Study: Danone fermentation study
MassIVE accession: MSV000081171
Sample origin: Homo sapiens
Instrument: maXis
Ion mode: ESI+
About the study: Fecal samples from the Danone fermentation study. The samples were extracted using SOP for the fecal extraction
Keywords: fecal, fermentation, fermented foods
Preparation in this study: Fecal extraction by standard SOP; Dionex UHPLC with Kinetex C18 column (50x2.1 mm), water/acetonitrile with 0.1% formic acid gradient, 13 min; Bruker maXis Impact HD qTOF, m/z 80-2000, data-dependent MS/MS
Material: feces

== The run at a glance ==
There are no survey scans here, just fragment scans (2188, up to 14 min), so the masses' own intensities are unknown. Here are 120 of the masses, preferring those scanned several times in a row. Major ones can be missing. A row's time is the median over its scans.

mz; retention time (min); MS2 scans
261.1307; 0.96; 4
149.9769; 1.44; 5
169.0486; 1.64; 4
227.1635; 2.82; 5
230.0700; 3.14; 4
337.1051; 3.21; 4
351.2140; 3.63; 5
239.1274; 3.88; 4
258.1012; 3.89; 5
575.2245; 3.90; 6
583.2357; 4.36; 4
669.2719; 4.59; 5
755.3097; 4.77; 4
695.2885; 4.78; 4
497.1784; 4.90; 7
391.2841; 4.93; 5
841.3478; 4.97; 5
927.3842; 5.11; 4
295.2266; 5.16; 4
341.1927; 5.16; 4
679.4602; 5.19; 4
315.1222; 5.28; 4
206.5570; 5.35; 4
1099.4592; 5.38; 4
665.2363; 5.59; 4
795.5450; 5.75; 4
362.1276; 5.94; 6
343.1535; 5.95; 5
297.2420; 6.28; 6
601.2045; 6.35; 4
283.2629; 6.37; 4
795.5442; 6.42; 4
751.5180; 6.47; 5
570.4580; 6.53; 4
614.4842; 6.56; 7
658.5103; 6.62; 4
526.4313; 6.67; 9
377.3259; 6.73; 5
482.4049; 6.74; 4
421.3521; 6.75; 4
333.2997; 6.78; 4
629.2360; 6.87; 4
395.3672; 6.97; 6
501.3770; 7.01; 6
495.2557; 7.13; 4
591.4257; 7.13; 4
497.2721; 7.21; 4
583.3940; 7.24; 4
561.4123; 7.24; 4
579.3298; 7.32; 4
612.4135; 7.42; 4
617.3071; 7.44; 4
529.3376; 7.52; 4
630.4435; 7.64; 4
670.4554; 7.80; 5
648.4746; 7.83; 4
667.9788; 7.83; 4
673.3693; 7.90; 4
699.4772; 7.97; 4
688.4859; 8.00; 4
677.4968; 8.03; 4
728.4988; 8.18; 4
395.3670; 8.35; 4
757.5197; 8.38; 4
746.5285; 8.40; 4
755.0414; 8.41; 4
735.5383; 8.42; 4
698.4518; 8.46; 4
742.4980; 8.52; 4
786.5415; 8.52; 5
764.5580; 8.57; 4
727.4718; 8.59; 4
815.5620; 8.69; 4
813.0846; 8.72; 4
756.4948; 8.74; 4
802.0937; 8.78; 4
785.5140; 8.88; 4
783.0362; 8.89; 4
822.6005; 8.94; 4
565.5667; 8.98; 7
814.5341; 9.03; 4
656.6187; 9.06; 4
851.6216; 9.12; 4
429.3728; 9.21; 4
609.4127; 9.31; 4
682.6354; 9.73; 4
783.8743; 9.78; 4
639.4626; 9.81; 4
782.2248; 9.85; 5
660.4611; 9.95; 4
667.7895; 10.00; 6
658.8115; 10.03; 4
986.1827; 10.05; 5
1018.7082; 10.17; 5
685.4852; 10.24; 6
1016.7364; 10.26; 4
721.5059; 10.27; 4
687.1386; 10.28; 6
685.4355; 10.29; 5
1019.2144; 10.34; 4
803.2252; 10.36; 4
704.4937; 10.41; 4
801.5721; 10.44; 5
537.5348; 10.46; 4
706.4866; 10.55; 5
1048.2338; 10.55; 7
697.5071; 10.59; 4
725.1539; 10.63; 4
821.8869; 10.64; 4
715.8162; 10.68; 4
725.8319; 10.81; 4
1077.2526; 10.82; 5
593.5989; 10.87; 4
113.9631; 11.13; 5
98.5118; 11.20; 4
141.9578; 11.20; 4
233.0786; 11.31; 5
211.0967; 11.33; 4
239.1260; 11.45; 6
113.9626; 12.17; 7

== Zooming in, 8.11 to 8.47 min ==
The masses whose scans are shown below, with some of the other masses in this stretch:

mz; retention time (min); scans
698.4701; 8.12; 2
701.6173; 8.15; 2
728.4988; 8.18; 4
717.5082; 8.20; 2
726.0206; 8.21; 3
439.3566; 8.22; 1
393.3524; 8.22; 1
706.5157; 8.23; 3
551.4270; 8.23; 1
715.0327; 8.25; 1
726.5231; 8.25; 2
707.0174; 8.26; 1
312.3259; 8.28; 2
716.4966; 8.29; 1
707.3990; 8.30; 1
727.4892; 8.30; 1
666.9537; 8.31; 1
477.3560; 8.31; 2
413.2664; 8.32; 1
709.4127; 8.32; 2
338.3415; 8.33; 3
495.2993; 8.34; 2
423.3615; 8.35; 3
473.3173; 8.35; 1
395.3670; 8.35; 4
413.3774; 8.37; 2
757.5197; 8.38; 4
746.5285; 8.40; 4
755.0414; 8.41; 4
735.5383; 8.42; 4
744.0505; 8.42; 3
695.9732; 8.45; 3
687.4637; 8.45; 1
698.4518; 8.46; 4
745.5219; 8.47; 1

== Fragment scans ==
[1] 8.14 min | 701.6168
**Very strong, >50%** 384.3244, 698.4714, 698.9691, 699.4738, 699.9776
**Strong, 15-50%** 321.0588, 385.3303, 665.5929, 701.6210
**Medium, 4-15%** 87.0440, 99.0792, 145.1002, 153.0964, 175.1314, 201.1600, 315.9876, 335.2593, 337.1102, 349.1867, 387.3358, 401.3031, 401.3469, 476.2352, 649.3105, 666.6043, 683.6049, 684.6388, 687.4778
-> Ion formula probably C44H81N2O4+. A better scan would help confirm this. Some main peaks are unassigned, so the spectrum may be mixed.

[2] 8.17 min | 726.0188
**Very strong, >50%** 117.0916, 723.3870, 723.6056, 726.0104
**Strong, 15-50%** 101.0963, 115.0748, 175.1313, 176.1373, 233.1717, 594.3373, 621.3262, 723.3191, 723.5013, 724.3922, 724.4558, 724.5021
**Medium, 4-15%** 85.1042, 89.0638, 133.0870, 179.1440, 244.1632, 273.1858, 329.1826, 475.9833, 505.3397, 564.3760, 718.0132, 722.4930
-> Low-mass fragments fit 117.0916 C6H13O2+, 101.0963 C6H13O+. Formula: undetermined. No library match.

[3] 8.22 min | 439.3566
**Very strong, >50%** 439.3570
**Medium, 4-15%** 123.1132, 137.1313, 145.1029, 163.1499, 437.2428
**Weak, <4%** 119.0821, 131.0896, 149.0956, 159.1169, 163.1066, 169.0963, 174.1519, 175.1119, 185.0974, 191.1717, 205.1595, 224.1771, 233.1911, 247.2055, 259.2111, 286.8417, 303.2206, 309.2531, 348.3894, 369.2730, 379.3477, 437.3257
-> Ion formula probably C30H47O2+.

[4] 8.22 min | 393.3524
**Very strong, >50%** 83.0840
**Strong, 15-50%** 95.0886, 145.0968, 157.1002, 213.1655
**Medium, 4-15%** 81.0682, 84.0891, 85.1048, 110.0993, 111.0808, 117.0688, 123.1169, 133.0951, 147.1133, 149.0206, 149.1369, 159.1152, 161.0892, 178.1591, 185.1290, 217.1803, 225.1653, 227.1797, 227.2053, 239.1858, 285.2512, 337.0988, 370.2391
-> Low-mass fragments fit 157.1002 C12H13+, 145.0968 C6H13N2O2+, 123.1169 C9H15+, 117.0688 C9H9+, 111.0808 C7H11O+. Formula: undetermined. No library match.

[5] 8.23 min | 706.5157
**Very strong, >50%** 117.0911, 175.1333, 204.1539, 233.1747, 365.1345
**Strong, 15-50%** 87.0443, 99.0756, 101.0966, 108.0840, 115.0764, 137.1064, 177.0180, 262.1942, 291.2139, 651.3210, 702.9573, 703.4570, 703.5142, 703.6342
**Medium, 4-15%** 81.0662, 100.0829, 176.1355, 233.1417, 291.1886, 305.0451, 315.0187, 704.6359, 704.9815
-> Low-mass fragments fit 137.1064 C8H13N2+, 117.0911 C6H13O2+, 101.0966 C6H13O+, 87.0443 C4H7O2+. Formula: undetermined. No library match.

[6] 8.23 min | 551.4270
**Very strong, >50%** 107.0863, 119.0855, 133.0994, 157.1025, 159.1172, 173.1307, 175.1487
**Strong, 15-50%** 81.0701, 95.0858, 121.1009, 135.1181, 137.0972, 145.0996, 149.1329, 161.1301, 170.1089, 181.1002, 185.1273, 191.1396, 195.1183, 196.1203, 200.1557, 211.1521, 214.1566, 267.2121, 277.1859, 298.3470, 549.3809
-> Composition C40H55O+; not identified further. A better scan would help confirm this.

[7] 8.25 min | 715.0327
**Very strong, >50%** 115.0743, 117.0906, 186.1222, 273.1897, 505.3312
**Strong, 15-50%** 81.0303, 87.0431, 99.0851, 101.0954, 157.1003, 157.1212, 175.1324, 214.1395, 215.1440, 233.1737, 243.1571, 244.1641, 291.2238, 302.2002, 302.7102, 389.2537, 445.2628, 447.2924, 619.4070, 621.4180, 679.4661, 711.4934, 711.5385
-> Low-mass fragments fit 157.1003 C12H13+, 87.0431 C4H7O2+. Formula: undetermined. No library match.

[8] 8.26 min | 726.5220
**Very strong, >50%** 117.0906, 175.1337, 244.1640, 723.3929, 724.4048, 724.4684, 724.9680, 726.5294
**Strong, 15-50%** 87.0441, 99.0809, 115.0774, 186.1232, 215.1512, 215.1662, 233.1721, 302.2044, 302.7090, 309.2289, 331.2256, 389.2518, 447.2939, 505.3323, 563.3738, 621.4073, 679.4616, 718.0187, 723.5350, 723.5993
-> Low-mass fragments fit 99.0809 C6H11O+, 87.0441 C4H7O2+. Formula: undetermined. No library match.

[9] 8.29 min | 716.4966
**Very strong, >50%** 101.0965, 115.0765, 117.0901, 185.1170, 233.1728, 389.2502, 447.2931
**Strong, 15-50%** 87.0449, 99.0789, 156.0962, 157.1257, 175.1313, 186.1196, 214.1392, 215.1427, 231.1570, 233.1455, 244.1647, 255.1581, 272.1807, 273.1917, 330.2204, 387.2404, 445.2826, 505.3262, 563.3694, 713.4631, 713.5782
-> Low-mass fragments fit 101.0965 C6H13O+, 87.0449 C4H7O2+. Formula: undetermined. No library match.

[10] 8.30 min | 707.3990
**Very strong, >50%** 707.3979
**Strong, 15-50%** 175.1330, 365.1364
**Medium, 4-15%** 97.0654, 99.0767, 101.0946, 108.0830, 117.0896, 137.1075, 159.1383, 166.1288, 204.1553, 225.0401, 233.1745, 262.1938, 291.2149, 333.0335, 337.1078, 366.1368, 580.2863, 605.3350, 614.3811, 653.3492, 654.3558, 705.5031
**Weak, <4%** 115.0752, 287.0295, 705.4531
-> Low-mass fragments fit 159.1383 C9H19O2+, 137.1075 C8H13N2+, 97.0654 C6H9O+. Formula: undetermined. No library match.

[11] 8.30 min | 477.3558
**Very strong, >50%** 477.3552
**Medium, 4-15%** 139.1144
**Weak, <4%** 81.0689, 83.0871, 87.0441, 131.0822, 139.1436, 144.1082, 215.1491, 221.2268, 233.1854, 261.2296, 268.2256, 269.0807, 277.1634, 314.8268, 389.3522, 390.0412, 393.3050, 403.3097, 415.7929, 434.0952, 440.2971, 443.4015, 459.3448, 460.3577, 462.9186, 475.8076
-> Precursor loses H2O to 459.3448. Low-mass fragments fit 87.0441 C4H7O2+, 81.0689 C6H9+. Formula: undetermined. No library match.

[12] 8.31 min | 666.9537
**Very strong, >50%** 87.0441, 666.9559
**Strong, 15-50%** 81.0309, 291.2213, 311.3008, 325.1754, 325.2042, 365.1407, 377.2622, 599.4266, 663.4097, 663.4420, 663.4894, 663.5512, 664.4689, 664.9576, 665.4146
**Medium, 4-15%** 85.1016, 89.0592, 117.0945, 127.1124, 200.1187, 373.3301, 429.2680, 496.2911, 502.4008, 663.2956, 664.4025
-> Low-mass fragments fit 127.1124 C8H15O+, 89.0592 C4H9O2+, 87.0441 C4H7O2+, 85.1016 C6H13+. Formula: undetermined. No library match.

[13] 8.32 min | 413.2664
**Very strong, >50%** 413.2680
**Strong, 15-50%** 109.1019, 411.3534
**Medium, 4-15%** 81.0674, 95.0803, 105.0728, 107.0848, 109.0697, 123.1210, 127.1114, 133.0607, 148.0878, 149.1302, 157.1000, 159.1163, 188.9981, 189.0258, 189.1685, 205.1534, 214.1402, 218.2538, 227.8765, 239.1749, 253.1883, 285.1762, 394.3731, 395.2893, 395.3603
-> Ion formula probably C24H38NaO4+. A better scan would help confirm this.

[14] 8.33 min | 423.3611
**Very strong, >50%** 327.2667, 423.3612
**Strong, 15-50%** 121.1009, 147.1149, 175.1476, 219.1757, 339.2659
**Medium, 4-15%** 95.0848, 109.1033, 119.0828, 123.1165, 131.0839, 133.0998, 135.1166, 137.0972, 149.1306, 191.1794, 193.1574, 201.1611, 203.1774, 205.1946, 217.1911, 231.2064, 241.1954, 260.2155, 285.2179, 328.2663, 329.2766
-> C30H47O+; most likely C30H46O as [M+H]+. No structure assigned.
Assigned peaks: m/z 95.0848 C7H11+ | m/z 121.1009 C9H13+ | m/z 123.1165 C9H15+ | m/z 135.1166 C10H15+ | m/z 175.1476 C13H19+ | m/z 191.1794 C14H23+ | m/z 193.1574 C13H21O+ | m/z 205.1946 C15H25+ | m/z 241.1954 C18H25+ | m/z 327.2667 C23H35O+ | m/z 339.2659 C24H35O+ | m/z 423.3612 C30H47O+ (precursor)

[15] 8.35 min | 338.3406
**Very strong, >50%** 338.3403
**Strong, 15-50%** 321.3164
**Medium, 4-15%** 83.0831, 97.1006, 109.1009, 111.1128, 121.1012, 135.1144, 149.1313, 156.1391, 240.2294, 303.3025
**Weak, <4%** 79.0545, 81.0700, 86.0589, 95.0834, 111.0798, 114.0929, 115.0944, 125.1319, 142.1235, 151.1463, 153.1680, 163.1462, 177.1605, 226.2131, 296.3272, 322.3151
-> Likely the lipid FA 22:1 amide (C22H43NO, [M+H]+).
Assigned peaks: m/z 79.0545 C6H7+ | m/z 81.0700 C6H9+ | m/z 97.1006 C7H13+ | m/z 109.1009 C8H13+ | m/z 111.0798 C7H11O+ | m/z 121.1012 C9H13+ | m/z 125.1319 C9H17+ | m/z 149.1313 C11H17+ | m/z 303.3025 C22H39+ | m/z 321.3164 C22H41O+ | m/z 338.3403 C22H44NO+ (precursor)

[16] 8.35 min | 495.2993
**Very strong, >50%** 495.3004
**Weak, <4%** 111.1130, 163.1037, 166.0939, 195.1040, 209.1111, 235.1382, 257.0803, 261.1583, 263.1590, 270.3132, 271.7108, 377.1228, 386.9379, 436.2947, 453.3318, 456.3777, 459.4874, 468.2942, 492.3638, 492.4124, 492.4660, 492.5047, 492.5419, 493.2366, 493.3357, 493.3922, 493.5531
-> Composition C29H45NaO3P+; not identified further. This ion alone may not settle the call.

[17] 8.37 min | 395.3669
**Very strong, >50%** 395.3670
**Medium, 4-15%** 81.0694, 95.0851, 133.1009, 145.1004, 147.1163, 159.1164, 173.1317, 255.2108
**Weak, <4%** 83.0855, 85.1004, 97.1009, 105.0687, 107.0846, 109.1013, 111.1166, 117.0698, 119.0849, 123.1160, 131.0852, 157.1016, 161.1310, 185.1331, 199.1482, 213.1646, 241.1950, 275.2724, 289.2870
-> Ion formula probably C29H47+. Likely class: Steroids and steroid derivatives.
Ranked candidates: 19% Ikshusterol, CCC(CCC(C)C1CCC2C3C(O)C=C4CC(O)CCC4(C)C3CCC12C)C(C)C as [M+H-2H2O]+ | 4% Stigmast-4-ene-3,6-diol, CCC(CCC(C)C1CCC2C3CC(O)C4=CC(O)CCC4(C)C3CCC12C)C(C)C as [M+H-2H2O]+ | 4% CCC(CCC(C)C1CCC2C3C=CC4=CC=CCC4(C)C3CCC12C)C(C)C as [M+H]+ | 73% something else
Assigned peaks: m/z 81.0694 C6H9+ | m/z 83.0855 C6H11+ | m/z 85.1004 C6H13+ | m/z 95.0851 C7H11+ | m/z 97.1009 C7H13+ | m/z 107.0846 C8H11+ | m/z 109.1013 C8H13+ | m/z 111.1166 C8H15+ | m/z 117.0698 C9H9+ | m/z 119.0849 C9H11+ | m/z 123.1160 C9H15+ | m/z 131.0852 C10H11+ | m/z 133.1009 C10H13+ | m/z 145.1004 C11H13+ | m/z 147.1163 C11H15+ | m/z 157.1016 C12H13+ | m/z 159.1164 C12H15+ | m/z 173.1317 C13H17+ | m/z 185.1331 C14H17+ | m/z 199.1482 C15H19+ | m/z 213.1646 C16H21+ | m/z 241.1950 C18H25+ | m/z 255.2108 C19H27+ | m/z 275.2724 C20H35+ | m/z 289.2870 C21H37+ | m/z 395.3670 C29H47+ (precursor)

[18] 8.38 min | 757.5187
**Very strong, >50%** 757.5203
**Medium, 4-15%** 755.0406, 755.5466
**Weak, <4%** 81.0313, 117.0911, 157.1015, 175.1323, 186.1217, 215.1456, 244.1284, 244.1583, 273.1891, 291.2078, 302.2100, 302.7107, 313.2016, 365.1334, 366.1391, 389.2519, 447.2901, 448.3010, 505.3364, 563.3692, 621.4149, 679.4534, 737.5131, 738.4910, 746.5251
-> Precursor loses HF to 737.5131. Low-mass fragments fit 157.1015 C12H13+, 117.0911 C6H13O2+. Formula: undetermined. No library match.

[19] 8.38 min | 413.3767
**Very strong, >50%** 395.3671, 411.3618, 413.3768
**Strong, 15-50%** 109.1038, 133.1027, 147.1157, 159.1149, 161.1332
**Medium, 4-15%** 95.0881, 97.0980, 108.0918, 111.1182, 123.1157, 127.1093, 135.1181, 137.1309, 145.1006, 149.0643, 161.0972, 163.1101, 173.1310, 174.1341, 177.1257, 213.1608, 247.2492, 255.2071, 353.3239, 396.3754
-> Composition C29H49O+; not identified further.

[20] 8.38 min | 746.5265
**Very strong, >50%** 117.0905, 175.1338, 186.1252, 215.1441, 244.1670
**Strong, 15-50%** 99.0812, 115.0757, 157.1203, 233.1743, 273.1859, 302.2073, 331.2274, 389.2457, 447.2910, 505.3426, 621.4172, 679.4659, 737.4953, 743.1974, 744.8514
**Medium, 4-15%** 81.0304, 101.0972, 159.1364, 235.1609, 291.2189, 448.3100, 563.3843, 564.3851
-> Low-mass fragments fit 115.0757 C6H11O2+, 99.0812 C6H11O+. Formula: undetermined. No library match.

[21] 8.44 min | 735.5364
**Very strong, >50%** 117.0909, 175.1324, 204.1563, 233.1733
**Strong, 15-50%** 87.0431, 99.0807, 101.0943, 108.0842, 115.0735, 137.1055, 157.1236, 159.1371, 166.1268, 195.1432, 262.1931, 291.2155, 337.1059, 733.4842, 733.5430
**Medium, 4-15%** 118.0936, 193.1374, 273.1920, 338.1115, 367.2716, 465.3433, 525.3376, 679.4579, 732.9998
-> Low-mass fragments fit 99.0807 C6H11O+, 87.0431 C4H7O2+. Formula: undetermined. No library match.

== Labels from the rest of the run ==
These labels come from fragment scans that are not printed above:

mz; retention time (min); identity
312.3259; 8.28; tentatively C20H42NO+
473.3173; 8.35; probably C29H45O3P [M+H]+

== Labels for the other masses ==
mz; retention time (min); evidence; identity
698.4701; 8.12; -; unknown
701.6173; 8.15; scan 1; tentatively C44H81N2O4+ (the spectrum may be mixed)
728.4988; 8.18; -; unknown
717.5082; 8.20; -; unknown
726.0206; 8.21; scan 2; unknown
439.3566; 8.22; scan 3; tentatively C30H47O2+
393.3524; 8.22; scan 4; unknown
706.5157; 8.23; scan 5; unknown
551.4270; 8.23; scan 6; probably C40H55O+
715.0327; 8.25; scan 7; unknown
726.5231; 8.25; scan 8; unknown
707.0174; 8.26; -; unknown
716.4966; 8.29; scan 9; unknown
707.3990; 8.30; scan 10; unknown
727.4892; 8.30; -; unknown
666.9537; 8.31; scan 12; unknown
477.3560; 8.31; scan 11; unknown
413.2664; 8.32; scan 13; tentatively C24H38NaO4+
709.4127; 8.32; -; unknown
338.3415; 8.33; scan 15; likely FA 22:1 amide, C22H43NO [M+H]+, usually a lab contaminant
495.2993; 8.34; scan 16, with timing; probably [M+Na]+ of the molecule that gives 473.3173 (C29H45O3P)
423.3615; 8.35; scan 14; probably C30H46O [M+H]+
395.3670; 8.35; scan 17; tentatively C29H47+
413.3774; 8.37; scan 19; probably C29H49O+
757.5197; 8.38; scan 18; unknown
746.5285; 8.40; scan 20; unknown
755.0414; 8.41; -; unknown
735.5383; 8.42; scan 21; unknown
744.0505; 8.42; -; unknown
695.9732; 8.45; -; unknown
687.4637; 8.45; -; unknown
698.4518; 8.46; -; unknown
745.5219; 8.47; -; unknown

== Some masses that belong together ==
- At 8.35 min, 2 masses probably come from one molecule, C29H45O3P: 473.3173 [M+H]+ and 495.2993 [M+Na]+.